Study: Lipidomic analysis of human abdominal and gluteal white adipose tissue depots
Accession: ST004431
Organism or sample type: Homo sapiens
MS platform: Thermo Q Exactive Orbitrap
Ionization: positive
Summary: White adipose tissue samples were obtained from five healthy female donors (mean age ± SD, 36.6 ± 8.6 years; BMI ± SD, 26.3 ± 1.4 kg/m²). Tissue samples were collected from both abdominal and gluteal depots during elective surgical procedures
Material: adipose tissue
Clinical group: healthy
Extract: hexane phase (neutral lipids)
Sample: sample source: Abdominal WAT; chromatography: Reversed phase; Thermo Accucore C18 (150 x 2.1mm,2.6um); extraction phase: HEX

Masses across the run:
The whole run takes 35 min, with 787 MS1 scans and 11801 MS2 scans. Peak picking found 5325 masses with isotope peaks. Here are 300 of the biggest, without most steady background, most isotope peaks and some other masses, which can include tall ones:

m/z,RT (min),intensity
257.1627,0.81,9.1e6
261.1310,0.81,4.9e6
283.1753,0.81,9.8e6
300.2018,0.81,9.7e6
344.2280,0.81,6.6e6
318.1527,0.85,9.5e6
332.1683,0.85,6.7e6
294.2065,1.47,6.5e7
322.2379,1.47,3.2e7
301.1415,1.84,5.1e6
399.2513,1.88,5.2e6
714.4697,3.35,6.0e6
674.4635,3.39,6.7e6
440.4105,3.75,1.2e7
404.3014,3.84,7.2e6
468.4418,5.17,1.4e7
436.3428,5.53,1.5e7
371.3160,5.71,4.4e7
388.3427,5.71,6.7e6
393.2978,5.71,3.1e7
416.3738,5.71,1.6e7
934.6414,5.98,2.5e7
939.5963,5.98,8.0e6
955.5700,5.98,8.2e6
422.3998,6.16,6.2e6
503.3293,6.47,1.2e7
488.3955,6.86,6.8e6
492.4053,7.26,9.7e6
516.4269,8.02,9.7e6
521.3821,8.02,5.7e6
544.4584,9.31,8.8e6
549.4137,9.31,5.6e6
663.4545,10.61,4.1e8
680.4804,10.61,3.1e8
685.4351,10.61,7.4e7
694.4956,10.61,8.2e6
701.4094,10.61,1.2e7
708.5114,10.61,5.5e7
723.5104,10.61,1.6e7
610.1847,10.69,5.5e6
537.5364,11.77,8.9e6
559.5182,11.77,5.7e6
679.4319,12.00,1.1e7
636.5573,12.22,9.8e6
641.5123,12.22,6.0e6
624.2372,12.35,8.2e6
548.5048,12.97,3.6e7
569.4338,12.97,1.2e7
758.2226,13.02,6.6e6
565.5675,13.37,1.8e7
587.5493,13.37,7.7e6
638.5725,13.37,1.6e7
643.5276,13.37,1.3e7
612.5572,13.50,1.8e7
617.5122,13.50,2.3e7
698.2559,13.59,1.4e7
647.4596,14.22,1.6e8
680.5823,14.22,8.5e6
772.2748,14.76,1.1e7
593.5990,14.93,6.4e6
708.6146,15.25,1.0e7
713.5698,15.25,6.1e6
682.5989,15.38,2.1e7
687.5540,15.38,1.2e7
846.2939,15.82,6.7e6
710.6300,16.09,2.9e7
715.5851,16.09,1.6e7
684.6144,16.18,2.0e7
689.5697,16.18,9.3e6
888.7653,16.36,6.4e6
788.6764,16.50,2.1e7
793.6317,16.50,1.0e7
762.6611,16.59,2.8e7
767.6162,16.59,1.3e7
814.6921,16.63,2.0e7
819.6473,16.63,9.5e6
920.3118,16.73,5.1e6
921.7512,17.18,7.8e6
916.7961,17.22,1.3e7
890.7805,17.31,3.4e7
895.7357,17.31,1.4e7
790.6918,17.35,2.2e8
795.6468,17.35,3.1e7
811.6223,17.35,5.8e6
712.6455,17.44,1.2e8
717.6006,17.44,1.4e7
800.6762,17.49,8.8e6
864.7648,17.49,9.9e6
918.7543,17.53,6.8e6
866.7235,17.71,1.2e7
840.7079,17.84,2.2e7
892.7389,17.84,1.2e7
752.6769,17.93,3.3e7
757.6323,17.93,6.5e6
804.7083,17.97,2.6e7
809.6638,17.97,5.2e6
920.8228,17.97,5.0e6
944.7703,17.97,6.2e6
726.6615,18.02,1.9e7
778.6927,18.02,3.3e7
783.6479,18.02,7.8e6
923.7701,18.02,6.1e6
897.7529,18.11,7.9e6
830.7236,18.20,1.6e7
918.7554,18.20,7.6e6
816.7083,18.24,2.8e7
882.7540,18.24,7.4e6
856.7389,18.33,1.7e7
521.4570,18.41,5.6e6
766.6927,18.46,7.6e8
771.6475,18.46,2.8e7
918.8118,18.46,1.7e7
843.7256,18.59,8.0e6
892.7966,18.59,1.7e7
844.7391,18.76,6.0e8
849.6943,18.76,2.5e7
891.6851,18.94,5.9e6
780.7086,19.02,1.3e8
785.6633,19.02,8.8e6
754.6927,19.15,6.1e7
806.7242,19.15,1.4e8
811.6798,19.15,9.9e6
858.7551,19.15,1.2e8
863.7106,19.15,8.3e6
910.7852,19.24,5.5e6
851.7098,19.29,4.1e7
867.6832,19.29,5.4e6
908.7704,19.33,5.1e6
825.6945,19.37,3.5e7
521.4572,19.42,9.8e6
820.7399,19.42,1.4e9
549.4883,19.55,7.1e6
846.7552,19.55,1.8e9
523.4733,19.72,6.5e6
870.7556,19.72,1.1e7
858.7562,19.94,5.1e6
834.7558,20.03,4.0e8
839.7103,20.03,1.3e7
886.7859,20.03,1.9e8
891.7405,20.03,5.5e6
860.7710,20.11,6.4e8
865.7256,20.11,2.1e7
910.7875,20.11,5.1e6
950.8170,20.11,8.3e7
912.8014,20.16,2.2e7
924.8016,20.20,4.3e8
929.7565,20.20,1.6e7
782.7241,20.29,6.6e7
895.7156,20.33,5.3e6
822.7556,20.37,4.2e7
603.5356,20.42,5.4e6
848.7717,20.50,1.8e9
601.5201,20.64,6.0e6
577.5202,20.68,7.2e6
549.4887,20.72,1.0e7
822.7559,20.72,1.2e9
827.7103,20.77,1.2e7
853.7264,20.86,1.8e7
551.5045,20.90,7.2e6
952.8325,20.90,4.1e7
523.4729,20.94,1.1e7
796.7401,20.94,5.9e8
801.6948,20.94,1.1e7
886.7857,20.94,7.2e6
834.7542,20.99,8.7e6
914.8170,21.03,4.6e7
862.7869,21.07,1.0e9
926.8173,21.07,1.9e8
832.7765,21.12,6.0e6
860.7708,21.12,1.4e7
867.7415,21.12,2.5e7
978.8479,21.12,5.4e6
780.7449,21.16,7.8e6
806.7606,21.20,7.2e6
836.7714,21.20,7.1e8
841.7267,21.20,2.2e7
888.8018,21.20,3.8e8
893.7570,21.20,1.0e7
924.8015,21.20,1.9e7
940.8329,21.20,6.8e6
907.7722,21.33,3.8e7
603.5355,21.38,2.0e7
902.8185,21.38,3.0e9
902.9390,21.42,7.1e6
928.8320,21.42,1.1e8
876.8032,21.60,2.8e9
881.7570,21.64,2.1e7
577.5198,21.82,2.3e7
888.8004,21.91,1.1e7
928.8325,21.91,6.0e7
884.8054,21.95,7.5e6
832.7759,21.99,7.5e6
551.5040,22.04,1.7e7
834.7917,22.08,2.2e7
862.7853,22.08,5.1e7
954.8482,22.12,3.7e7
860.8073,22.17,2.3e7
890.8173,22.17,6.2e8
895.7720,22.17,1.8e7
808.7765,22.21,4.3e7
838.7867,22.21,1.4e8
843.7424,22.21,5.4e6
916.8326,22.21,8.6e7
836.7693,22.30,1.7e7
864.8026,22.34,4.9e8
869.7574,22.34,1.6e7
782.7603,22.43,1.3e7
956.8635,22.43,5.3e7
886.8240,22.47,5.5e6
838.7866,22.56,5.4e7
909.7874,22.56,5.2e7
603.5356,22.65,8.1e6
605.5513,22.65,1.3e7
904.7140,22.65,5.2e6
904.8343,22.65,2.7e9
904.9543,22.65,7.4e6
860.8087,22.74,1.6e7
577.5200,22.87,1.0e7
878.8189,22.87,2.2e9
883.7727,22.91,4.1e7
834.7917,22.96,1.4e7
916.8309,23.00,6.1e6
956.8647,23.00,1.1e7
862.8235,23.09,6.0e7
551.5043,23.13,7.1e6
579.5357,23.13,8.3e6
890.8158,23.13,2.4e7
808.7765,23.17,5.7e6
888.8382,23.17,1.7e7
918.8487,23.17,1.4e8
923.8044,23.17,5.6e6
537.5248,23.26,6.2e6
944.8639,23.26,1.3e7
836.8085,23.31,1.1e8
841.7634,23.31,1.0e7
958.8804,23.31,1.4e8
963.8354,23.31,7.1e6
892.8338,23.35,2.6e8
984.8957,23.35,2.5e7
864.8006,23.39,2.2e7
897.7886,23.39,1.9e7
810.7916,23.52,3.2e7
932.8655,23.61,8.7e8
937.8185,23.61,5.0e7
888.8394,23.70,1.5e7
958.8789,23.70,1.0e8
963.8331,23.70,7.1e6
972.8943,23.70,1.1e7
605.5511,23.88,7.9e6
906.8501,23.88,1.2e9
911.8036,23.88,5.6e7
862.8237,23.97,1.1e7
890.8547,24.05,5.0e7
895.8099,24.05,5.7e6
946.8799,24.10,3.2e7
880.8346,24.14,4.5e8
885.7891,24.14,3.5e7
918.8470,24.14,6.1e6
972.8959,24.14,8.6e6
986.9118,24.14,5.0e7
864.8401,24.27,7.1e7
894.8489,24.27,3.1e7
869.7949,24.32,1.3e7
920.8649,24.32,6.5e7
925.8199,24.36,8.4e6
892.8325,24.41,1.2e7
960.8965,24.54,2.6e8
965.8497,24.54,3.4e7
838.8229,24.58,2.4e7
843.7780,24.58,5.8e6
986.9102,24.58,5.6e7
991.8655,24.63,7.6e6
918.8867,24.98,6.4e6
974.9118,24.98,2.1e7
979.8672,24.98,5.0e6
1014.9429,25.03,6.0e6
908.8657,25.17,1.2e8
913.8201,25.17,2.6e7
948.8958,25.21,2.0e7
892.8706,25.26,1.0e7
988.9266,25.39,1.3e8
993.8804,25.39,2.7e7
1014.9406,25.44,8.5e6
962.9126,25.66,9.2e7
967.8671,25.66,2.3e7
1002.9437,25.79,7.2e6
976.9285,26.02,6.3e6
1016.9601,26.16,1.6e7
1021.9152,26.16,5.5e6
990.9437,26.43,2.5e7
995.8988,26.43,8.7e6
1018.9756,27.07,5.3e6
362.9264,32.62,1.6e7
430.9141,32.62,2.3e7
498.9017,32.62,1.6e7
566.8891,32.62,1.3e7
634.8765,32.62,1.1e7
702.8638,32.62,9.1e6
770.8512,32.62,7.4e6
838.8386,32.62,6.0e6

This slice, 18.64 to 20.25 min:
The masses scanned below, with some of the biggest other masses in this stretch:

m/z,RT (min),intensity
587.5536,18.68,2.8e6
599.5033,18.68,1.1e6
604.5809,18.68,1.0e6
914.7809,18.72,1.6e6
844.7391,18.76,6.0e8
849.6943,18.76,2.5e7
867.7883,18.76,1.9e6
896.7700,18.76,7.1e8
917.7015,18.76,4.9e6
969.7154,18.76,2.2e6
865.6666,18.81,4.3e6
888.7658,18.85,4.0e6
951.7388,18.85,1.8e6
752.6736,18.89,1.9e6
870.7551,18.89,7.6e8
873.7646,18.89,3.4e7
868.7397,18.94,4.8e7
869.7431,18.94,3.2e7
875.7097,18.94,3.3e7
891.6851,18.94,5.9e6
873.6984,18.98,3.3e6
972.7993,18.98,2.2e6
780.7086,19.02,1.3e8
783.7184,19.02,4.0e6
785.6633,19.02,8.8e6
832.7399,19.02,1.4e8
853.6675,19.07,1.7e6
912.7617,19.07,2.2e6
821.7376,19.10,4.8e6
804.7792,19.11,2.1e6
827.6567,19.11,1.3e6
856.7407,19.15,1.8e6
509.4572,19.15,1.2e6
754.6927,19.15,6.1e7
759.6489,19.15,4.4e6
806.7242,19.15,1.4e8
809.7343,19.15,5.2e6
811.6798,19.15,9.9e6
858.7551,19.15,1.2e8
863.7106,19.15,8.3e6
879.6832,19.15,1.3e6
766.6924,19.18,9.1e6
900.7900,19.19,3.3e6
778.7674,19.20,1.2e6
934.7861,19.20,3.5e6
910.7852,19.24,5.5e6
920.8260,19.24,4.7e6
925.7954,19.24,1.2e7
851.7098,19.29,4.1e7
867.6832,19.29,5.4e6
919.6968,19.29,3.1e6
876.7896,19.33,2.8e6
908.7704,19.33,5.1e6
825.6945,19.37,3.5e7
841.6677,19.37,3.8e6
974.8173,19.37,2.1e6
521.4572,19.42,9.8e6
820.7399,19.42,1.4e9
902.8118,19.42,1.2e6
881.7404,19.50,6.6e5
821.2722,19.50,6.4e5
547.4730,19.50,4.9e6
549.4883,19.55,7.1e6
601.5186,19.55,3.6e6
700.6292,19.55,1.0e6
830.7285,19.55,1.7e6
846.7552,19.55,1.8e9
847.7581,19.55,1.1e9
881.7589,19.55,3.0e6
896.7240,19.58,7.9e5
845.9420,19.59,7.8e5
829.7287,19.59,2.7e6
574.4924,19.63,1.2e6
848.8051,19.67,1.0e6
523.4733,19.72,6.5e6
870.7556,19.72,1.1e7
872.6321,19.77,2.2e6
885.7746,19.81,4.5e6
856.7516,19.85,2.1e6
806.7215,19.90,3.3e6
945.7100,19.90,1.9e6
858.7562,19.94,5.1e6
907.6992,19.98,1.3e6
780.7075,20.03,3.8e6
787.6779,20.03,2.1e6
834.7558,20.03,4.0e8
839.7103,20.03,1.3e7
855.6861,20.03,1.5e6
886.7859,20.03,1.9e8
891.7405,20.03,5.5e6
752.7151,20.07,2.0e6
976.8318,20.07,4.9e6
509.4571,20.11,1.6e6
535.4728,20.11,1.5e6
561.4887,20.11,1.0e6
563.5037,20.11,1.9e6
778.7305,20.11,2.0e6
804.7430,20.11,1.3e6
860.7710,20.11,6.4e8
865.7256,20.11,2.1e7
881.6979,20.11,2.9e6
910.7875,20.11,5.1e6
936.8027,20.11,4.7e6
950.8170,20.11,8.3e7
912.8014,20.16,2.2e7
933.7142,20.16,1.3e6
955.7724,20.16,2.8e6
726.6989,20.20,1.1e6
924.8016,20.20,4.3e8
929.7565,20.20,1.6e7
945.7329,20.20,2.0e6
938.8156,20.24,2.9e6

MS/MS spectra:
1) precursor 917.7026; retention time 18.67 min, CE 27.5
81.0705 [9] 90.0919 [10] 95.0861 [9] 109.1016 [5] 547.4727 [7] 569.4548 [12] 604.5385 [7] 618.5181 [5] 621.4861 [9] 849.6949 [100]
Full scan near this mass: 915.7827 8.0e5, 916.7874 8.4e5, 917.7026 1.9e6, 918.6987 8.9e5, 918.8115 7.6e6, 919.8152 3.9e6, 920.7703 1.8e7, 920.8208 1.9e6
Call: The ion is C57H98KO6+. This ion alone may not settle the call.

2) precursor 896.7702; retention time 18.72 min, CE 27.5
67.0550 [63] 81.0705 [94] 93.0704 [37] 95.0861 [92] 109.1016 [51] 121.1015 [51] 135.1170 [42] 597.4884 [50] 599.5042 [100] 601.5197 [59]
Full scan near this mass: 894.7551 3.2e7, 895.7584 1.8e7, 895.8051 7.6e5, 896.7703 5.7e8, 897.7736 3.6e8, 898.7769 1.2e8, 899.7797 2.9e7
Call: Lipid: TG 54:6 (C57H98O6, [M+NH4]+).
Annotated peaks: 67.0550 C5H7+; 81.0705 C6H9+; 93.0704 C7H9+; 95.0861 C7H11+; 109.1016 C8H13+; 597.4884 C39H65O4+; 599.5042 C39H67O4+; 601.5197 C39H69O4+

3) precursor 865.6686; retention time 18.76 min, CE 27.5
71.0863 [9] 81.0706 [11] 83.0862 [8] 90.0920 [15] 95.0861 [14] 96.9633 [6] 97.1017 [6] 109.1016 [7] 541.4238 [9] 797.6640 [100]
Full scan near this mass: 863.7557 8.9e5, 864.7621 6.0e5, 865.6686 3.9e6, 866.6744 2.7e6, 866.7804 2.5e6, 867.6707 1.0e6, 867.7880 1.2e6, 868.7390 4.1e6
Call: The ion is C53H94KO6+. This ion alone may not settle the call.

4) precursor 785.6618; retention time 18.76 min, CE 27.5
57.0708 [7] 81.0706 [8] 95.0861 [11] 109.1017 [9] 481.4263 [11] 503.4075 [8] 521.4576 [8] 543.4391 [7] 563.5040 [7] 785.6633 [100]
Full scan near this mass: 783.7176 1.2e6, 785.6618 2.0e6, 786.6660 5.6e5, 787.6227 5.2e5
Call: Ion formula probably C48H90NaO6+.
Annotated peaks: 57.0708 C4H9+; 81.0706 C6H9+; 95.0861 C7H11+; 109.1017 C8H13+; 543.4391 C33H60NaO4+; 785.6633 precursor

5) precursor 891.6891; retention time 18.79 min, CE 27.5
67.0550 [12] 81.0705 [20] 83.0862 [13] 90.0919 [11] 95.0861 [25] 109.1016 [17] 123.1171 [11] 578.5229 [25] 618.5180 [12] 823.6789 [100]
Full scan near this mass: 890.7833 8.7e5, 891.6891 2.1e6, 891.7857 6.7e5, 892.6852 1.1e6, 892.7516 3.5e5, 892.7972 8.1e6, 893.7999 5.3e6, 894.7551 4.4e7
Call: The ion is C55H96KO6+. Class: Glycerolipids. This ion alone may not settle the call.
Annotated peaks: 67.0550 C5H7+; 81.0705 C6H9+; 83.0862 C6H11+; 95.0861 C7H11+; 109.1016 C8H13+; 578.5229 C39H71K+•; 618.5180 C41H71KO+•

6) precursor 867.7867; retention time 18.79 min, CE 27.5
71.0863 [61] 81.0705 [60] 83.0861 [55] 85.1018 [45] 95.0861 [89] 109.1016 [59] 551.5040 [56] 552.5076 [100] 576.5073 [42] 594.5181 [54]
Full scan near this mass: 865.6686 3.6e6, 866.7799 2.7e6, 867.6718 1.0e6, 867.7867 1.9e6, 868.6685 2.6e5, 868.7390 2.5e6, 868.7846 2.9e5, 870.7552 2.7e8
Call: Ion C53H104NO7+, likely [M+NH4]+ of C53H100O7; structure open. Class: Glycerolipids. The selected precursor is its M+1 isotope peak.

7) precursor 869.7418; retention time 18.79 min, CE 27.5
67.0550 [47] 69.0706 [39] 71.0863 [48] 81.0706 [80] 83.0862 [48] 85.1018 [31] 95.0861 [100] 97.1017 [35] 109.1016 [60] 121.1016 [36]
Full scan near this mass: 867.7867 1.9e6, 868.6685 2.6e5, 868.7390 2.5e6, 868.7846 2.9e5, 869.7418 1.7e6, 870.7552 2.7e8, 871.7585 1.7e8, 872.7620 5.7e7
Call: Ion formula probably C55H98NO6+.

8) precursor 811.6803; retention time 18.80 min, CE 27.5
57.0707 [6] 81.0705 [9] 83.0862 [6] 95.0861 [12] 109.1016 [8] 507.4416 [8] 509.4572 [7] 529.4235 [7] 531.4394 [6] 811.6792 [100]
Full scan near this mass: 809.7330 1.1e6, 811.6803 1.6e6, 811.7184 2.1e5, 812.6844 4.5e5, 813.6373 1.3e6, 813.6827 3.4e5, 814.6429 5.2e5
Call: Ion formula probably C50H92NaO6+.
Annotated peaks: 57.0707 C4H9+; 81.0705 C6H9+; 83.0862 C6H11+; 95.0861 C7H11+; 109.1016 C8H13+; 529.4235 C32H58NaO4+; 531.4394 C32H60NaO4+; 811.6792 precursor

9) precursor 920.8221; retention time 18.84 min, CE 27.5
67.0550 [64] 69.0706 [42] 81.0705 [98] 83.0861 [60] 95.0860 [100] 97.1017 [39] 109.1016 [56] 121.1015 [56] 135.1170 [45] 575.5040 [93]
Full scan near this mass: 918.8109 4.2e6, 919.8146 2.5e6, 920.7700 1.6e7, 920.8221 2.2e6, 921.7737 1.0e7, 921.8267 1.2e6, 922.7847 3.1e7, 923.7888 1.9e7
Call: Ion formula probably C57H108NO7+. The spectrum may be mixed.

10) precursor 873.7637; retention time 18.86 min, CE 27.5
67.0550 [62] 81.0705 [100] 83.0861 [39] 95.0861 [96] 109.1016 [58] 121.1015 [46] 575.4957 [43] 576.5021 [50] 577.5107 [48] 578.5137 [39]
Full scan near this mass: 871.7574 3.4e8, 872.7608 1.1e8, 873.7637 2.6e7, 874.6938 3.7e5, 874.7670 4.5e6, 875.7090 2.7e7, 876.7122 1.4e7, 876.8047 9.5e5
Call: Ion formula probably C54H101N2O6+. This ion alone may not settle the call.
Annotated peaks: 67.0550 C5H7+; 81.0705 C6H9+; 83.0861 C6H11+; 95.0861 C7H11+; 109.1016 C8H13+; 576.5021 C36H66NO4+; 577.5107 C36H67NO4+•

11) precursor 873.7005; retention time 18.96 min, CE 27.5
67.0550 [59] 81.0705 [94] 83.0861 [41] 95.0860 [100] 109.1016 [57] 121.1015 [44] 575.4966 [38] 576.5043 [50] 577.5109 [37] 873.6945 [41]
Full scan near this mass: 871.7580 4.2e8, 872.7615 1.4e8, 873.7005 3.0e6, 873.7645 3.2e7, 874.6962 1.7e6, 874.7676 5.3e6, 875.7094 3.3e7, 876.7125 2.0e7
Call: Low-mass fragments fit 109.1016 C8H13+, 95.0860 C7H11+, 83.0861 C6H11+, 81.0705 C6H9+, 67.0550 C5H7+. The spectrum may be mixed.

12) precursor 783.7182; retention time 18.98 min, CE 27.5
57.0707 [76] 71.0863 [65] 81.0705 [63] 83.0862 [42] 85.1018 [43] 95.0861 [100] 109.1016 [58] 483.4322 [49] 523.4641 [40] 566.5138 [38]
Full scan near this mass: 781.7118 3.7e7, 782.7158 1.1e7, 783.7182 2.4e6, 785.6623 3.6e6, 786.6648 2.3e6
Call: Ion formula probably C47H95N2O6+. This ion alone may not settle the call.
Annotated peaks: 57.0707 C4H9+; 71.0863 C5H11+; 81.0705 C6H9+; 83.0862 C6H11+; 85.1018 C6H13+; 95.0861 C7H11+; 109.1016 C8H13+

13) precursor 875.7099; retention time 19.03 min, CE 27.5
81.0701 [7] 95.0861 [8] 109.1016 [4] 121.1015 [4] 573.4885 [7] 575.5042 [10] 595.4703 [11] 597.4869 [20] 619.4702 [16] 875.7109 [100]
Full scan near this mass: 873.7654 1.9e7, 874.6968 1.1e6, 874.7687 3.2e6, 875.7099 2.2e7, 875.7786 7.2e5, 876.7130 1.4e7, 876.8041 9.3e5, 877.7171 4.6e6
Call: This mass peaks at the same time as that of scan 5, and together they fit one molecule, C55H96O6, as [M+K]+ there and [M+Na]+ here. That would make the ion C55H96NaO6+.
Annotated peaks: 81.0701 C6H9+; 95.0861 C7H11+; 109.1016 C8H13+; 595.4703 C37H64NaO4+; 597.4869 C37H66NaO4+; 875.7109 precursor

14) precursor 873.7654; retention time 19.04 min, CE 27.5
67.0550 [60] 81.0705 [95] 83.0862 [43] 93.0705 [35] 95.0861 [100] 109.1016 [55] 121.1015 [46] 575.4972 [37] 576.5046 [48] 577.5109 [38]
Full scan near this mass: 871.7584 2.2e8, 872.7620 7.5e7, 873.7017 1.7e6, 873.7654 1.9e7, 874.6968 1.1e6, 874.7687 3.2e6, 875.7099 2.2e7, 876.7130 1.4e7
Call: The ion is C54H101N2O6+. This ion alone may not settle the call.
Annotated peaks: 67.0550 C5H7+; 81.0705 C6H9+; 83.0862 C6H11+; 93.0705 C7H9+; 95.0861 C7H11+; 109.1016 C8H13+; 577.5109 C36H67NO4+•

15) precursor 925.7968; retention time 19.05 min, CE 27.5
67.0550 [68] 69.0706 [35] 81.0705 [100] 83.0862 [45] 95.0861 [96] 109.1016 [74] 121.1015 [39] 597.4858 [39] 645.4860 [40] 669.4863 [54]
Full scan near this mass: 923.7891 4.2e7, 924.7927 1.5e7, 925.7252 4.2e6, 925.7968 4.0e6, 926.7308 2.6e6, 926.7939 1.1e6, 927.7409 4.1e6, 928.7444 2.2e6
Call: The ion is C58H105N2O6+. This ion alone may not settle the call.
Annotated peaks: 67.0550 C5H7+; 69.0706 C5H9+; 81.0705 C6H9+; 83.0862 C6H11+; 95.0861 C7H11+; 109.1016 C8H13+; 597.4858 C34H65N2O6+; 645.4860 C38H65N2O6+

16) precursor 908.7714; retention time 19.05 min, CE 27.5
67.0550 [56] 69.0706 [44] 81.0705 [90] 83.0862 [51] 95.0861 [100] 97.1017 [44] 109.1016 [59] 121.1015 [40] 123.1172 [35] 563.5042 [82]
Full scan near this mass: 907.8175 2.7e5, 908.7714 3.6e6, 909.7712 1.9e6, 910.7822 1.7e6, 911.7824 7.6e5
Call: Level 3: TG 55:7 | C58H98O6 | [M+NH4]+. Only the total of carbons and double bonds is known.
Annotated peaks: 67.0550 C5H7+; 69.0706 C5H9+; 81.0705 C6H9+; 83.0862 C6H11+; 95.0861 C7H11+; 97.1017 C7H13+; 109.1016 C8H13+; 563.5042 C36H67O4+

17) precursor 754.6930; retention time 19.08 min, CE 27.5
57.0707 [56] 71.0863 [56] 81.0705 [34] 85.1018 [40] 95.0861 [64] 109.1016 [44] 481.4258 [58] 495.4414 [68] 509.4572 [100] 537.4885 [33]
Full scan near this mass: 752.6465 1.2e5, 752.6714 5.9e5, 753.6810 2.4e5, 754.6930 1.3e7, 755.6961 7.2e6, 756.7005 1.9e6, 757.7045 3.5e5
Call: Lipid: TG 43:0 (C46H88O6, [M+NH4]+).
Annotated peaks: 57.0707 C4H9+; 71.0863 C5H11+; 81.0705 C6H9+; 85.1018 C6H13+; 95.0861 C7H11+; 109.1016 C8H13+; 481.4258 C30H57O4+; 495.4414 C31H59O4+; 509.4572 C32H61O4+; 537.4885 C34H65O4+

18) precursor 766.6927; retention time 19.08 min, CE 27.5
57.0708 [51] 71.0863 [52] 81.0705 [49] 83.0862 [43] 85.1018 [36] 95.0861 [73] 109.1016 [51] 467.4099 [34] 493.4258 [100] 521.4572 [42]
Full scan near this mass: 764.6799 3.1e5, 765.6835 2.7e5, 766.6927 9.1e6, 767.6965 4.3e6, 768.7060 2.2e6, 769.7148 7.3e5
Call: triacylglycerol; TG 44:1; C47H88O6; [M+NH4]+. Sum composition; the individual chains are not resolved.
Annotated peaks: 57.0708 C4H9+; 71.0863 C5H11+; 81.0705 C6H9+; 83.0862 C6H11+; 85.1018 C6H13+; 95.0861 C7H11+; 109.1016 C8H13+; 467.4099 C29H55O4+; 493.4258 C31H57O4+; 521.4572 C33H61O4+

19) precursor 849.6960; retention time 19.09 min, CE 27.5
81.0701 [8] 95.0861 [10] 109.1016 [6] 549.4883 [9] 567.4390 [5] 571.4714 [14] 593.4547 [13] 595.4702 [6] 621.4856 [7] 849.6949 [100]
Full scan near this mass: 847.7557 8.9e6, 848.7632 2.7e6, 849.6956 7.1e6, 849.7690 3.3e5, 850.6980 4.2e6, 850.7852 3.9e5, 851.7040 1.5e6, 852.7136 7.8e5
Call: This mass peaks at the same time as that of scan 3, and the two masses fit one molecule, C53H94O6, as [M+K]+ there and [M+Na]+ here. The ion is then C53H94NaO6+.
Annotated peaks: 81.0701 C6H9+; 95.0861 C7H11+; 109.1016 C8H13+; 567.4390 C35H60NaO4+; 571.4714 C35H64NaO4+; 593.4547 C37H62NaO4+; 849.6949 precursor

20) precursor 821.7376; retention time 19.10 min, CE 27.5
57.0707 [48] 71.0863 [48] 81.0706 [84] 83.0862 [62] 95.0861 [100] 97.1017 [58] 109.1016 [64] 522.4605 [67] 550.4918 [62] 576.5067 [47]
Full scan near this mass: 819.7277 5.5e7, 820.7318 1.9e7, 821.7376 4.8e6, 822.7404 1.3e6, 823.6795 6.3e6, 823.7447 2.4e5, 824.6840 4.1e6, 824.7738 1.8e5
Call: The ion is C50H97N2O6+. This ion alone may not settle the call.
Annotated peaks: 57.0707 C4H9+; 71.0863 C5H11+; 81.0706 C6H9+; 83.0862 C6H11+; 95.0861 C7H11+; 97.1017 C7H13+; 109.1016 C8H13+

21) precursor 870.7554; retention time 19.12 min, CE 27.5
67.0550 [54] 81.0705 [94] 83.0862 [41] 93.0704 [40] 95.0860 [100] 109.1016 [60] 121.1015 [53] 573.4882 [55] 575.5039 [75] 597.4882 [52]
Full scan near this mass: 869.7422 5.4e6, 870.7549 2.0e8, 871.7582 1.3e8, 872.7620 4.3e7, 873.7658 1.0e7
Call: Elutes with scan 13, and the two masses fit one molecule, C55H96O6, as [M+Na]+ there and [M+NH4]+ here. [M+NH4]+ of TG 52:5, C55H96O6 (rule-based lipid annotation).
Annotated peaks: 67.0550 C5H7+; 81.0705 C6H9+; 83.0862 C6H11+; 93.0704 C7H9+; 95.0860 C7H11+; 109.1016 C8H13+

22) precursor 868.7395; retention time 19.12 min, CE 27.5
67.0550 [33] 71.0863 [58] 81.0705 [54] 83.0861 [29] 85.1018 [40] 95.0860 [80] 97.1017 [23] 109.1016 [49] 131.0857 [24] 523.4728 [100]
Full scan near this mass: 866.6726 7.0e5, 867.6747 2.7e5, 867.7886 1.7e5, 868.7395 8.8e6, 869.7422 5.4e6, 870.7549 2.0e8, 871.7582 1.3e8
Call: [M+NH4]+ of TG 52:6, C55H94O6 (rule-based lipid annotation).
Annotated peaks: 67.0550 C5H7+; 71.0863 C5H11+; 81.0705 C6H9+; 83.0861 C6H11+; 85.1018 C6H13+; 95.0860 C7H11+; 97.1017 C7H13+; 109.1016 C8H13+; 131.0857 C10H11+; 523.4728 C33H63O4+

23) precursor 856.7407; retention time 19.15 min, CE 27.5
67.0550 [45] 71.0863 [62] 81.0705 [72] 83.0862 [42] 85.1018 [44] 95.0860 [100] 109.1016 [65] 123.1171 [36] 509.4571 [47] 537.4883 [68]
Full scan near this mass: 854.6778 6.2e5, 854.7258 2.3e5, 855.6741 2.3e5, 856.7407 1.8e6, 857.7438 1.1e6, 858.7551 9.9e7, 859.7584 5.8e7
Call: [M+NH4]+ of TG 51:5, C54H94O6 (rule-based lipid annotation).
Annotated peaks: 67.0550 C5H7+; 71.0863 C5H11+; 81.0705 C6H9+; 83.0862 C6H11+; 85.1018 C6H13+; 95.0860 C7H11+; 109.1016 C8H13+; 509.4571 C32H61O4+; 537.4883 C34H65O4+

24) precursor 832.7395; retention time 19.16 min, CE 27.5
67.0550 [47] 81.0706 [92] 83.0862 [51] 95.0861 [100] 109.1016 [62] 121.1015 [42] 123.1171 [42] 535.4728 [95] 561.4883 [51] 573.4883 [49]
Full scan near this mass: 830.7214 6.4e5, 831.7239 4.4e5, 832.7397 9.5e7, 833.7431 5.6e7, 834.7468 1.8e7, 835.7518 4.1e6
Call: Level 3: TG 49:3 | C52H94O6 | [M+NH4]+. Sum composition; the individual chains are not resolved.
Annotated peaks: 67.0550 C5H7+; 81.0706 C6H9+; 83.0862 C6H11+; 95.0861 C7H11+; 109.1016 C8H13+; 535.4728 C34H63O4+; 561.4883 C36H65O4+; 573.4883 C37H65O4+

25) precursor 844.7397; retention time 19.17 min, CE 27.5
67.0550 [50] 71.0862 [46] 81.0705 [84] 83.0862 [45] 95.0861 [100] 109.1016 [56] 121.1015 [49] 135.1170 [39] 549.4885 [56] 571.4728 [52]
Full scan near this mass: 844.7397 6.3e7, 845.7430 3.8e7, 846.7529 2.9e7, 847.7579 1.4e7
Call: This mass peaks at the same time as that of scan 3, and the two masses fit one molecule, C53H94O6, as [M+K]+ there and [M+NH4]+ here. triacylglycerol; TG 50:4; C53H94O6; [M+NH4]+.
Annotated peaks: 67.0550 C5H7+; 71.0862 C5H11+; 81.0705 C6H9+; 83.0862 C6H11+; 95.0861 C7H11+; 109.1016 C8H13+; 549.4885 C35H65O4+; 571.4728 C37H63O4+

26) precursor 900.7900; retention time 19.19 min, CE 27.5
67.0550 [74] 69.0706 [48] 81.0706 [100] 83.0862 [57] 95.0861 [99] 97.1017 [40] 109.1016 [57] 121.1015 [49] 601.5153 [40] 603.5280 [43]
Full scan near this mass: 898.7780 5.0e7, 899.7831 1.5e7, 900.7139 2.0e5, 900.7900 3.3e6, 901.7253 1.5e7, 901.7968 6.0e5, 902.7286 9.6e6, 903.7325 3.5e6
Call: Low-mass fragments fit 109.1016 C8H13+, 97.1017 C7H13+, 95.0861 C7H11+, 83.0862 C6H11+, 81.0706 C6H9+, 69.0706 C5H9+, 67.0550 C5H7+.

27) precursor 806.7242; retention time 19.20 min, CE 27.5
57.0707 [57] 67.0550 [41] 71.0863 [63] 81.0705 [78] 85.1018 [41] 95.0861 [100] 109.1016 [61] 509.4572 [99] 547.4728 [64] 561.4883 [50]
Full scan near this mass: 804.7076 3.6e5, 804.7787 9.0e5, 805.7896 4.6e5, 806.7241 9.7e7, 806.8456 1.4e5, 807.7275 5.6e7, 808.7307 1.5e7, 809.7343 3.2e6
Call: This mass peaks at the same time as that of scan 8, and the two masses fit one molecule, C50H92O6, as [M+Na]+ there and [M+NH4]+ here. Level 3: TG 47:2 | C50H92O6 | [M+NH4]+. Only the total of carbons and double bonds is known.
Annotated peaks: 57.0707 C4H9+; 67.0550 C5H7+; 71.0863 C5H11+; 81.0705 C6H9+; 85.1018 C6H13+; 95.0861 C7H11+; 109.1016 C8H13+; 509.4572 C32H61O4+; 547.4728 C35H63O4+; 561.4883 C36H65O4+

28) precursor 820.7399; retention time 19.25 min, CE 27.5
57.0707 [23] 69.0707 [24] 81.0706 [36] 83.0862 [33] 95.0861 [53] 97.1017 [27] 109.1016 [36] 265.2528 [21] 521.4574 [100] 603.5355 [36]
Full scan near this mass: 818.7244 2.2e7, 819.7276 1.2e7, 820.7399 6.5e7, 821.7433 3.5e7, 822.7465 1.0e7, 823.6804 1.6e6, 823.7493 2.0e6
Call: Lipid: TG 48:2 (C51H94O6, [M+NH4]+). Only the total of carbons and double bonds is known.
Annotated peaks: 57.0707 C4H9+; 69.0707 C5H9+; 81.0706 C6H9+; 83.0862 C6H11+; 95.0861 C7H11+; 97.1017 C7H13+; 109.1016 C8H13+; 265.2528 C18H33O+; 521.4574 C33H61O4+; 603.5355 C39H71O4+

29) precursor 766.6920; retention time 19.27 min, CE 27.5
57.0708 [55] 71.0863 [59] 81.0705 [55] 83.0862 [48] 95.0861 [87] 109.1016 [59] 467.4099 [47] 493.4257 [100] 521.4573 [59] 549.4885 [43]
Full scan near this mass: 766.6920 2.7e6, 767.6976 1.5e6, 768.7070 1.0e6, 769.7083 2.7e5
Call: Lipid: TG 44:1 (C47H88O6, [M+NH4]+).
Annotated peaks: 57.0708 C4H9+; 71.0863 C5H11+; 81.0705 C6H9+; 83.0862 C6H11+; 95.0861 C7H11+; 109.1016 C8H13+; 493.4257 C31H57O4+; 521.4573 C33H61O4+; 549.4885 C35H65O4+

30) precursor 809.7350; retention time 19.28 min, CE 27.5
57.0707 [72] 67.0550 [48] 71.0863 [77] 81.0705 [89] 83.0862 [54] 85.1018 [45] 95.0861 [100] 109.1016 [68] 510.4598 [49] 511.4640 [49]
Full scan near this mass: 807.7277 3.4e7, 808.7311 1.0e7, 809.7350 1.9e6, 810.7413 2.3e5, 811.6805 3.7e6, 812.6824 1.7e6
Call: The ion is C49H97N2O6+. This ion alone may not settle the call.
Annotated peaks: 57.0707 C4H9+; 67.0550 C5H7+; 71.0863 C5H11+; 81.0705 C6H9+; 83.0862 C6H11+; 85.1018 C6H13+; 95.0861 C7H11+; 109.1016 C8H13+

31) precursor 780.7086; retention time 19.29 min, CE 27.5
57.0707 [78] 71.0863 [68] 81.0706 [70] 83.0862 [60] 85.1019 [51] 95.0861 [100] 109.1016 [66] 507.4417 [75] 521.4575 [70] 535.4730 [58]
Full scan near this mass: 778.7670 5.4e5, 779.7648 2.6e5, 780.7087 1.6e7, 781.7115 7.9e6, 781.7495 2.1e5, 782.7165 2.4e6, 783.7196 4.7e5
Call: [M+NH4]+ of TG 45:1, C48H90O6 (rule-based lipid annotation).
Annotated peaks: 57.0707 C4H9+; 71.0863 C5H11+; 81.0706 C6H9+; 83.0862 C6H11+; 85.1019 C6H13+; 95.0861 C7H11+; 109.1016 C8H13+; 507.4417 C32H59O4+; 521.4575 C33H61O4+; 535.4730 C34H63O4+

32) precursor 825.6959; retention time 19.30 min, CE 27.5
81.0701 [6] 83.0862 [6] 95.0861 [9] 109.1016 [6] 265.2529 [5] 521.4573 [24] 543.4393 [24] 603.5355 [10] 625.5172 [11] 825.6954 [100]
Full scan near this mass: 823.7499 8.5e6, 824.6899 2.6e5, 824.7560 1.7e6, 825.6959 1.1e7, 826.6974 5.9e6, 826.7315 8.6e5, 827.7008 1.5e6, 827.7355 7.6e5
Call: Appears at about the same time as scan 28, and the two masses fit one molecule, C51H94O6, as [M+NH4]+ there and [M+Na]+ here. That would make the ion C51H94NaO6+.
Annotated peaks: 81.0701 C6H9+; 83.0862 C6H11+; 95.0861 C7H11+; 109.1016 C8H13+; 265.2529 C18H33O+; 543.4393 C33H60NaO4+; 625.5172 C39H70NaO4+; 825.6954 precursor

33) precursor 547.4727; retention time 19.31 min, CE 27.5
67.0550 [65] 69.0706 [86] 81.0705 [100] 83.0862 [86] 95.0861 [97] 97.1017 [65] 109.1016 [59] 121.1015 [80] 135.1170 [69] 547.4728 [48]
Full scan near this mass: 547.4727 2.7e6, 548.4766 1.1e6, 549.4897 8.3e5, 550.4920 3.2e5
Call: The ion is C35H63O4+. Class: Glycerolipids.
Annotated peaks: 67.0550 C5H7+; 69.0706 C5H9+; 81.0705 C6H9+; 83.0862 C6H11+; 95.0861 C7H11+; 97.1017 C7H13+; 109.1016 C8H13+; 547.4728 precursor

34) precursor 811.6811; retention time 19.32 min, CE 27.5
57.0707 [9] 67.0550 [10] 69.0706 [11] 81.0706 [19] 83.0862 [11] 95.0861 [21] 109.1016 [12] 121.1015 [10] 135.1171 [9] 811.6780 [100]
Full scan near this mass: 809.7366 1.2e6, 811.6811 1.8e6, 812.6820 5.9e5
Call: Comes out with scan 27, and together they fit one molecule, C50H92O6, as [M+NH4]+ there and [M+Na]+ here. So this ion is probably C50H92NaO6+.
Annotated peaks: 57.0707 C4H9+; 67.0550 C5H7+; 69.0706 C5H9+; 81.0706 C6H9+; 83.0862 C6H11+; 95.0861 C7H11+; 109.1016 C8H13+; 811.6780 precursor

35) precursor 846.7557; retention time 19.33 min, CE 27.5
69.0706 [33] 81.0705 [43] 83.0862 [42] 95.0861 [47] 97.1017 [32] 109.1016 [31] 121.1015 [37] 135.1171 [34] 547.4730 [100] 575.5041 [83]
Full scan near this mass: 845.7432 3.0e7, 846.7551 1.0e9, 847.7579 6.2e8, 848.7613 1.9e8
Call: triacylglycerol; TG 50:3; C53H96O6; [M+NH4]+. Sum composition; the individual chains are not resolved.
Annotated peaks: 69.0706 C5H9+; 81.0705 C6H9+; 83.0862 C6H11+; 95.0861 C7H11+; 97.1017 C7H13+; 109.1016 C8H13+; 547.4730 C35H63O4+; 575.5041 C37H67O4+

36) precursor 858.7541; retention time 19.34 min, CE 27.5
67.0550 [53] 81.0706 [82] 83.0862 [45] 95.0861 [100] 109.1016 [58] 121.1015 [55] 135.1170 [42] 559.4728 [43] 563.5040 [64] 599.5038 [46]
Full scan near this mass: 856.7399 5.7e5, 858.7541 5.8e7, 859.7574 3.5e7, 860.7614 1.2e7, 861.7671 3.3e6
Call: triacylglycerol; TG 51:4; C54H96O6; [M+NH4]+. Only the total of carbons and double bonds is known.
Annotated peaks: 67.0550 C5H7+; 81.0706 C6H9+; 83.0862 C6H11+; 95.0861 C7H11+; 109.1016 C8H13+; 559.4728 C36H63O4+; 563.5040 C36H67O4+

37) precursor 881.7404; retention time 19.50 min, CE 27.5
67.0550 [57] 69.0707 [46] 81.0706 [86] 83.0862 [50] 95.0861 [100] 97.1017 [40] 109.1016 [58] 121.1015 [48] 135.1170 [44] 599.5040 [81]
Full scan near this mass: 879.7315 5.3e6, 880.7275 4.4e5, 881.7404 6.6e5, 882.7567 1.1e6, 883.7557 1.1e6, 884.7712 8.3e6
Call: Low-mass fragments fit 109.1016 C8H13+, 97.1017 C7H13+, 95.0861 C7H11+, 83.0862 C6H11+, 81.0706 C6H9+, 69.0707 C5H9+, 67.0550 C5H7+.

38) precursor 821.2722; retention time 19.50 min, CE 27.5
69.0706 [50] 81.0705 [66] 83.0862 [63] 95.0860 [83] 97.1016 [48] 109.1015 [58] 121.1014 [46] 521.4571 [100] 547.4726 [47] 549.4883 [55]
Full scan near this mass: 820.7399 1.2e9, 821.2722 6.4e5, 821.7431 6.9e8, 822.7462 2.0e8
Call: Low-mass fragments fit 109.1015 C8H13+, 97.1016 C7H13+, 95.0860 C7H11+, 83.0862 C6H11+, 81.0705 C6H9+, 69.0706 C5H9+. The spectrum may be mixed.

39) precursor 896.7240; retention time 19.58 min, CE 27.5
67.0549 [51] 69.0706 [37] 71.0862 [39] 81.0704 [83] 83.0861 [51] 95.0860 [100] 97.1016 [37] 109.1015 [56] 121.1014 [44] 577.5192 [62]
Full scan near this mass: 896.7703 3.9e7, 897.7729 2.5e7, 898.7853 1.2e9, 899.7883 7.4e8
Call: Low-mass fragments fit 109.1015 C8H13+, 97.1016 C7H13+, 95.0860 C7H11+, 83.0861 C6H11+, 81.0704 C6H9+, 71.0862 C5H11+, 69.0706 C5H9+, 67.0549 C5H7+. The spectrum may be mixed.

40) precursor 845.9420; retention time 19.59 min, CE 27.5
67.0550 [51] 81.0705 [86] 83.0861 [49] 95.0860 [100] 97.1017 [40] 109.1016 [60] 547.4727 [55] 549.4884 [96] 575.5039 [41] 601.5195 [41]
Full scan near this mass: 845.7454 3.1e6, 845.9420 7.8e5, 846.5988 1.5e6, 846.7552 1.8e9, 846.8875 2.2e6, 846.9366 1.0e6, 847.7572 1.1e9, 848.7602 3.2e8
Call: Low-mass fragments fit 109.1016 C8H13+, 97.1017 C7H13+, 95.0860 C7H11+, 83.0861 C6H11+, 81.0705 C6H9+, 67.0550 C5H7+. The spectrum may be mixed.

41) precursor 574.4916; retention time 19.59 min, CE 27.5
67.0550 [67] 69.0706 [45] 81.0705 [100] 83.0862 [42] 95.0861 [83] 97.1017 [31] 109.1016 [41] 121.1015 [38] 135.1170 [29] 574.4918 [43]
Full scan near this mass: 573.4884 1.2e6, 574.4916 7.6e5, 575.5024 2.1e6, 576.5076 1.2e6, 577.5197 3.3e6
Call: Low-mass fragments fit 109.1016 C8H13+, 97.1017 C7H13+, 95.0861 C7H11+, 83.0862 C6H11+, 81.0705 C6H9+, 69.0706 C5H9+, 67.0550 C5H7+.

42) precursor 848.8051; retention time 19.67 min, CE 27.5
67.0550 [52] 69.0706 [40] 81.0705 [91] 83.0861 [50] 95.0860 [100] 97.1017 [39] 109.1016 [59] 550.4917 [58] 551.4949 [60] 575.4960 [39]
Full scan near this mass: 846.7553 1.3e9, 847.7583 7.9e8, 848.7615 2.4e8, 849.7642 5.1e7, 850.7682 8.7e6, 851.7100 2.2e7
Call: Low-mass fragments fit 109.1016 C8H13+, 97.1017 C7H13+, 95.0860 C7H11+, 83.0861 C6H11+, 81.0705 C6H9+, 69.0706 C5H9+, 67.0550 C5H7+. The spectrum may be mixed.

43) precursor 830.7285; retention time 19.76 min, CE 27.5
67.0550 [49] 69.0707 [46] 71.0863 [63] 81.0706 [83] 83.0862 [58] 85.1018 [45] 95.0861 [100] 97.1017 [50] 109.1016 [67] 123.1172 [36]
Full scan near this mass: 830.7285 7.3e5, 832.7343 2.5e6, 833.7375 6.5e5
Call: Ion formula probably C53H97O6+.

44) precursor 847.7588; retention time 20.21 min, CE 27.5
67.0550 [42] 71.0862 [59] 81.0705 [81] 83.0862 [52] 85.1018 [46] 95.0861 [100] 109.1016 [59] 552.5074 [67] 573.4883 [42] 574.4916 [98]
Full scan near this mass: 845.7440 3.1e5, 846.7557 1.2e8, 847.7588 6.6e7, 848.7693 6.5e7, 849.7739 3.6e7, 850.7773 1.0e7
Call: Ion formula probably C53H100NO6+.

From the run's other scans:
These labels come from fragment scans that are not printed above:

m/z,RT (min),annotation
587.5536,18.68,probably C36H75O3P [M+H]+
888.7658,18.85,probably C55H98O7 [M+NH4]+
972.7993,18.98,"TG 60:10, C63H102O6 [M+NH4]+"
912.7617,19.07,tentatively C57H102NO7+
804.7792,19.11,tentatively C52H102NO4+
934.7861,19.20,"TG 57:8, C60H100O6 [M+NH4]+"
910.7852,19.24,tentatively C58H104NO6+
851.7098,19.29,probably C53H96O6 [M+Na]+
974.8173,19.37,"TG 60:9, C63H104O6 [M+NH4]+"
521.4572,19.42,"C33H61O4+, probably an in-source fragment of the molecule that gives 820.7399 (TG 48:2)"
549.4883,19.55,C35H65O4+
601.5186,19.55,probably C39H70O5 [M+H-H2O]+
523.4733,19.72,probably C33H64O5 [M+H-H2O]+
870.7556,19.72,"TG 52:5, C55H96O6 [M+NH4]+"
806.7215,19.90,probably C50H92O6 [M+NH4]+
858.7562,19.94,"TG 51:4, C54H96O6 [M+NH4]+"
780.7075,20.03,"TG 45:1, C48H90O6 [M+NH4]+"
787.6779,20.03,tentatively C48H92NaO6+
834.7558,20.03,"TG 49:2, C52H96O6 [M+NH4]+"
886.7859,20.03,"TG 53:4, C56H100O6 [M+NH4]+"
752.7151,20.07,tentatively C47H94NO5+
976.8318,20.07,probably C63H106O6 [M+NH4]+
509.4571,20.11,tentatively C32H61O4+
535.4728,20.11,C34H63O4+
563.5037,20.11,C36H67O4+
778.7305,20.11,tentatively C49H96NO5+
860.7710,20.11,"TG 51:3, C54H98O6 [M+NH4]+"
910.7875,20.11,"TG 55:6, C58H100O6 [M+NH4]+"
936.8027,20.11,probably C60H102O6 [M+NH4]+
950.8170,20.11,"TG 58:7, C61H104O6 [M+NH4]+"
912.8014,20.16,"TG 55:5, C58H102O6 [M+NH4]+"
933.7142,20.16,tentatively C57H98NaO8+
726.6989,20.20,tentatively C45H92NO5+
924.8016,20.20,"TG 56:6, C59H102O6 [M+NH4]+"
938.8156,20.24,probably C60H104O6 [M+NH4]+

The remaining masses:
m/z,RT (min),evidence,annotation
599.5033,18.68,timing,probably an in-source fragment of the molecule that gives 896.7700 (TG 54:6)
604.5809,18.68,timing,probably [M+NH4]+ of the molecule that gives 587.5536 (C36H75O3P)
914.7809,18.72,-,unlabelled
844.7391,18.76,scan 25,"TG 50:4, C53H94O6 [M+NH4]+"
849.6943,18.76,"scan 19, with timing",probably [M+Na]+ of the molecule that gives 844.7391 (TG 50:4)
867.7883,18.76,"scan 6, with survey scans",probably an isotope peak of 866.7784
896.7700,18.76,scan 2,"TG 54:6, C57H98O6 [M+NH4]+"
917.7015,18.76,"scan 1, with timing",probably [M+K]+ of the molecule that gives 896.7700 (TG 54:6)
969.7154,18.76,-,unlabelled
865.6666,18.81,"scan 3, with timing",probably [M+K]+ of the molecule that gives 844.7391 (TG 50:4)
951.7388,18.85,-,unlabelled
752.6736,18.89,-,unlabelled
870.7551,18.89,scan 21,"TG 52:5, C55H96O6 [M+NH4]+"
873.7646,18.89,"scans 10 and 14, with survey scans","probably an isotope peak of 870.7551, and not the ion that its scan alone suggests"
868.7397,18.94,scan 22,"TG 52:6, C55H94O6 [M+NH4]+"
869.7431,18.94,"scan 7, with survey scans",probably an isotope peak of 868.7397
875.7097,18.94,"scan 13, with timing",probably [M+Na]+ of the molecule that gives 870.7551 (TG 52:5)
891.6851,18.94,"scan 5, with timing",probably [M+K]+ of the molecule that gives 870.7551 (TG 52:5)
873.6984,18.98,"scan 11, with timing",probably [M+Na]+ of the molecule that gives 868.7397 (TG 52:6)
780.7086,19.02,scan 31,"TG 45:1, C48H90O6 [M+NH4]+"
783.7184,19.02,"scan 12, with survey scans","probably an isotope peak of 780.7086, and not the ion that its scan alone suggests"
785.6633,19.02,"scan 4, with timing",probably [M+Na]+ of the molecule that gives 780.7086 (TG 45:1)
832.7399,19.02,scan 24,"TG 49:3, C52H94O6 [M+NH4]+"
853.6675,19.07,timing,probably [M+K]+ of the molecule that gives 832.7399 (TG 49:3)
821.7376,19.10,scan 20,probably C50H97N2O6+
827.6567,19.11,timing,probably [M+K]+ of the molecule that gives 806.7242 (TG 47:2)
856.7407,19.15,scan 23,"TG 51:5, C54H94O6 [M+NH4]+"
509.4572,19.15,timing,probably an in-source fragment of the molecule that gives 806.7242 (TG 47:2)
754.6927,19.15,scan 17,"TG 43:0, C46H88O6 [M+NH4]+"
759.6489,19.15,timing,probably [M+Na]+ of the molecule that gives 754.6927 (TG 43:0)
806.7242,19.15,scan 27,"TG 47:2, C50H92O6 [M+NH4]+"
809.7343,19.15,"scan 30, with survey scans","probably an isotope peak of 806.7242, and not the ion that its scan alone suggests"
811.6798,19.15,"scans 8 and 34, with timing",probably [M+Na]+ of the molecule that gives 806.7242 (TG 47:2)
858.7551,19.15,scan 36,"TG 51:4, C54H96O6 [M+NH4]+"
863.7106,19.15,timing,probably [M+Na]+ of the molecule that gives 858.7551 (TG 51:4)
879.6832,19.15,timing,probably [M+K]+ of the molecule that gives 858.7551 (TG 51:4)
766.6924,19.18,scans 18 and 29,"TG 44:1, C47H88O6 [M+NH4]+"
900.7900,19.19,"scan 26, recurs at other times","unlabelled (perhaps background, or a peak's tail)"
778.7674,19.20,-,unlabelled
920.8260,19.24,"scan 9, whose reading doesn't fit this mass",unlabelled
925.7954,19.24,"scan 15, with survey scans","probably an isotope peak of 922.7859, and not the ion that its scan alone suggests"
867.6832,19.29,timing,probably [M+K]+ of the molecule that gives 851.7098 (C53H96O6)
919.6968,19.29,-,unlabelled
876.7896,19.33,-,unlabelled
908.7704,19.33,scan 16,"TG 55:7, C58H98O6 [M+NH4]+"
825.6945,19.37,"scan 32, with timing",probably [M+Na]+ of the molecule that gives 820.7399 (TG 48:2)
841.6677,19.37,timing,probably [M+K]+ of the molecule that gives 820.7399 (TG 48:2)
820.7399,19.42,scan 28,"TG 48:2, C51H94O6 [M+NH4]+"
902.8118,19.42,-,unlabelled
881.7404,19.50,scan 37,unlabelled
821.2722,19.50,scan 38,unlabelled
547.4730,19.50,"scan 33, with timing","C35H63O4+, probably an in-source fragment of the molecule that gives 846.7552 (TG 50:3)"
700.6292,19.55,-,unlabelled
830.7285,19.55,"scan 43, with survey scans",probably an isotope peak of 829.7287
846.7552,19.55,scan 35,"TG 50:3, C53H96O6 [M+NH4]+"
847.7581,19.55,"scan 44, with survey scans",probably an isotope peak of 846.7552
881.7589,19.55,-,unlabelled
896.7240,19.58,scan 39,unlabelled
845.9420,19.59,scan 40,unlabelled
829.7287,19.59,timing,probably [M+H]+ of the molecule that gives 846.7552 (TG 50:3)
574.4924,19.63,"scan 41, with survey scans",probably an isotope peak of 573.4888
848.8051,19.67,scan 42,unlabelled
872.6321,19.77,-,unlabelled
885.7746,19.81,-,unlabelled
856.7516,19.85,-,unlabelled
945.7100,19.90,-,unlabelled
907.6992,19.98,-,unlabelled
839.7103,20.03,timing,probably [M+Na]+ of the molecule that gives 834.7558 (TG 49:2)
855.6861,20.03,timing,probably [M+K]+ of the molecule that gives 834.7558 (TG 49:2)
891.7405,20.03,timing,probably [M+Na]+ of the molecule that gives 886.7859 (TG 53:4)
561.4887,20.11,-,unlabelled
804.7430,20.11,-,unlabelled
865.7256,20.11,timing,probably [M+Na]+ of the molecule that gives 860.7710 (TG 51:3)
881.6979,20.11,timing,probably [M+K]+ of the molecule that gives 860.7710 (TG 51:3)
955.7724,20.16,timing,probably [M+Na]+ of the molecule that gives 950.8170 (TG 58:7)
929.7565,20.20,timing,probably [M+Na]+ of the molecule that gives 924.8016 (TG 56:6)
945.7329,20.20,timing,probably [M+K]+ of the molecule that gives 924.8016 (TG 56:6)

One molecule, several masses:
- At 18.68 min, 2 masses probably come from one molecule, C36H75O3P: 587.5536 [M+H]+ and 604.5809 [M+NH4]+.
- At 18.76 min, 3 masses probably come from one molecule, TG 54:6 (C57H98O6): 896.7700 [M+NH4]+, 917.7015 [M+K]+ and 599.5033 fragment.
- At 18.76 min, 3 masses probably come from one molecule, TG 50:4 (C53H94O6): 844.7391 [M+NH4]+, 849.6943 [M+Na]+ and 865.6666 [M+K]+.
- At 18.89 min, 3 masses probably come from one molecule, TG 52:5 (C55H96O6): 870.7551 [M+NH4]+, 875.7097 [M+Na]+ and 891.6851 [M+K]+.
- At 18.94 min, 2 masses probably come from one molecule, TG 52:6 (C55H94O6): 868.7397 [M+NH4]+ and 873.6984 [M+Na]+.
- At 19.02 min, 2 masses probably come from one molecule, TG 49:3 (C52H94O6): 832.7399 [M+NH4]+ and 853.6675 [M+K]+.
- At 19.02 min, 2 masses probably come from one molecule, TG 45:1 (C48H90O6): 780.7086 [M+NH4]+ and 785.6633 [M+Na]+.
- At 19.15 min, 4 masses probably come from one molecule, TG 47:2 (C50H92O6): 806.7242 [M+NH4]+, 811.6798 [M+Na]+, 827.6567 [M+K]+ and 509.4572 fragment.
- At 19.15 min, 3 masses probably come from one molecule, TG 51:4 (C54H96O6): 858.7551 [M+NH4]+, 863.7106 [M+Na]+ and 879.6832 [M+K]+.
- At 19.15 min, 2 masses probably come from one molecule, TG 43:0 (C46H88O6): 754.6927 [M+NH4]+ and 759.6489 [M+Na]+.
- At 19.29 min, 2 masses probably come from one molecule, C53H96O6: 851.7098 [M+Na]+ and 867.6832 [M+K]+.
- At 19.42 min, 4 masses probably come from one molecule, TG 48:2 (C51H94O6): 820.7399 [M+NH4]+, 825.6945 [M+Na]+, 841.6677 [M+K]+ and 521.4572 fragment.
- At 19.55 min, 3 masses probably come from one molecule, TG 50:3 (C53H96O6): 846.7552 [M+NH4]+, 829.7287 [M+H]+ and 547.4730 fragment.
- At 20.03 min, 3 masses probably come from one molecule, TG 49:2 (C52H96O6): 834.7558 [M+NH4]+, 839.7103 [M+Na]+ and 855.6861 [M+K]+.
- At 20.03 min, 2 masses probably come from one molecule, TG 53:4 (C56H100O6): 886.7859 [M+NH4]+ and 891.7405 [M+Na]+.
- At 20.11 min, 3 masses probably come from one molecule, TG 51:3 (C54H98O6): 860.7710 [M+NH4]+, 865.7256 [M+Na]+ and 881.6979 [M+K]+.
- At 20.11 min, 2 masses probably come from one molecule, TG 58:7 (C61H104O6): 950.8170 [M+NH4]+ and 955.7724 [M+Na]+.
- At 20.20 min, 3 masses probably come from one molecule, TG 56:6 (C59H102O6): 924.8016 [M+NH4]+, 929.7565 [M+Na]+ and 945.7329 [M+K]+.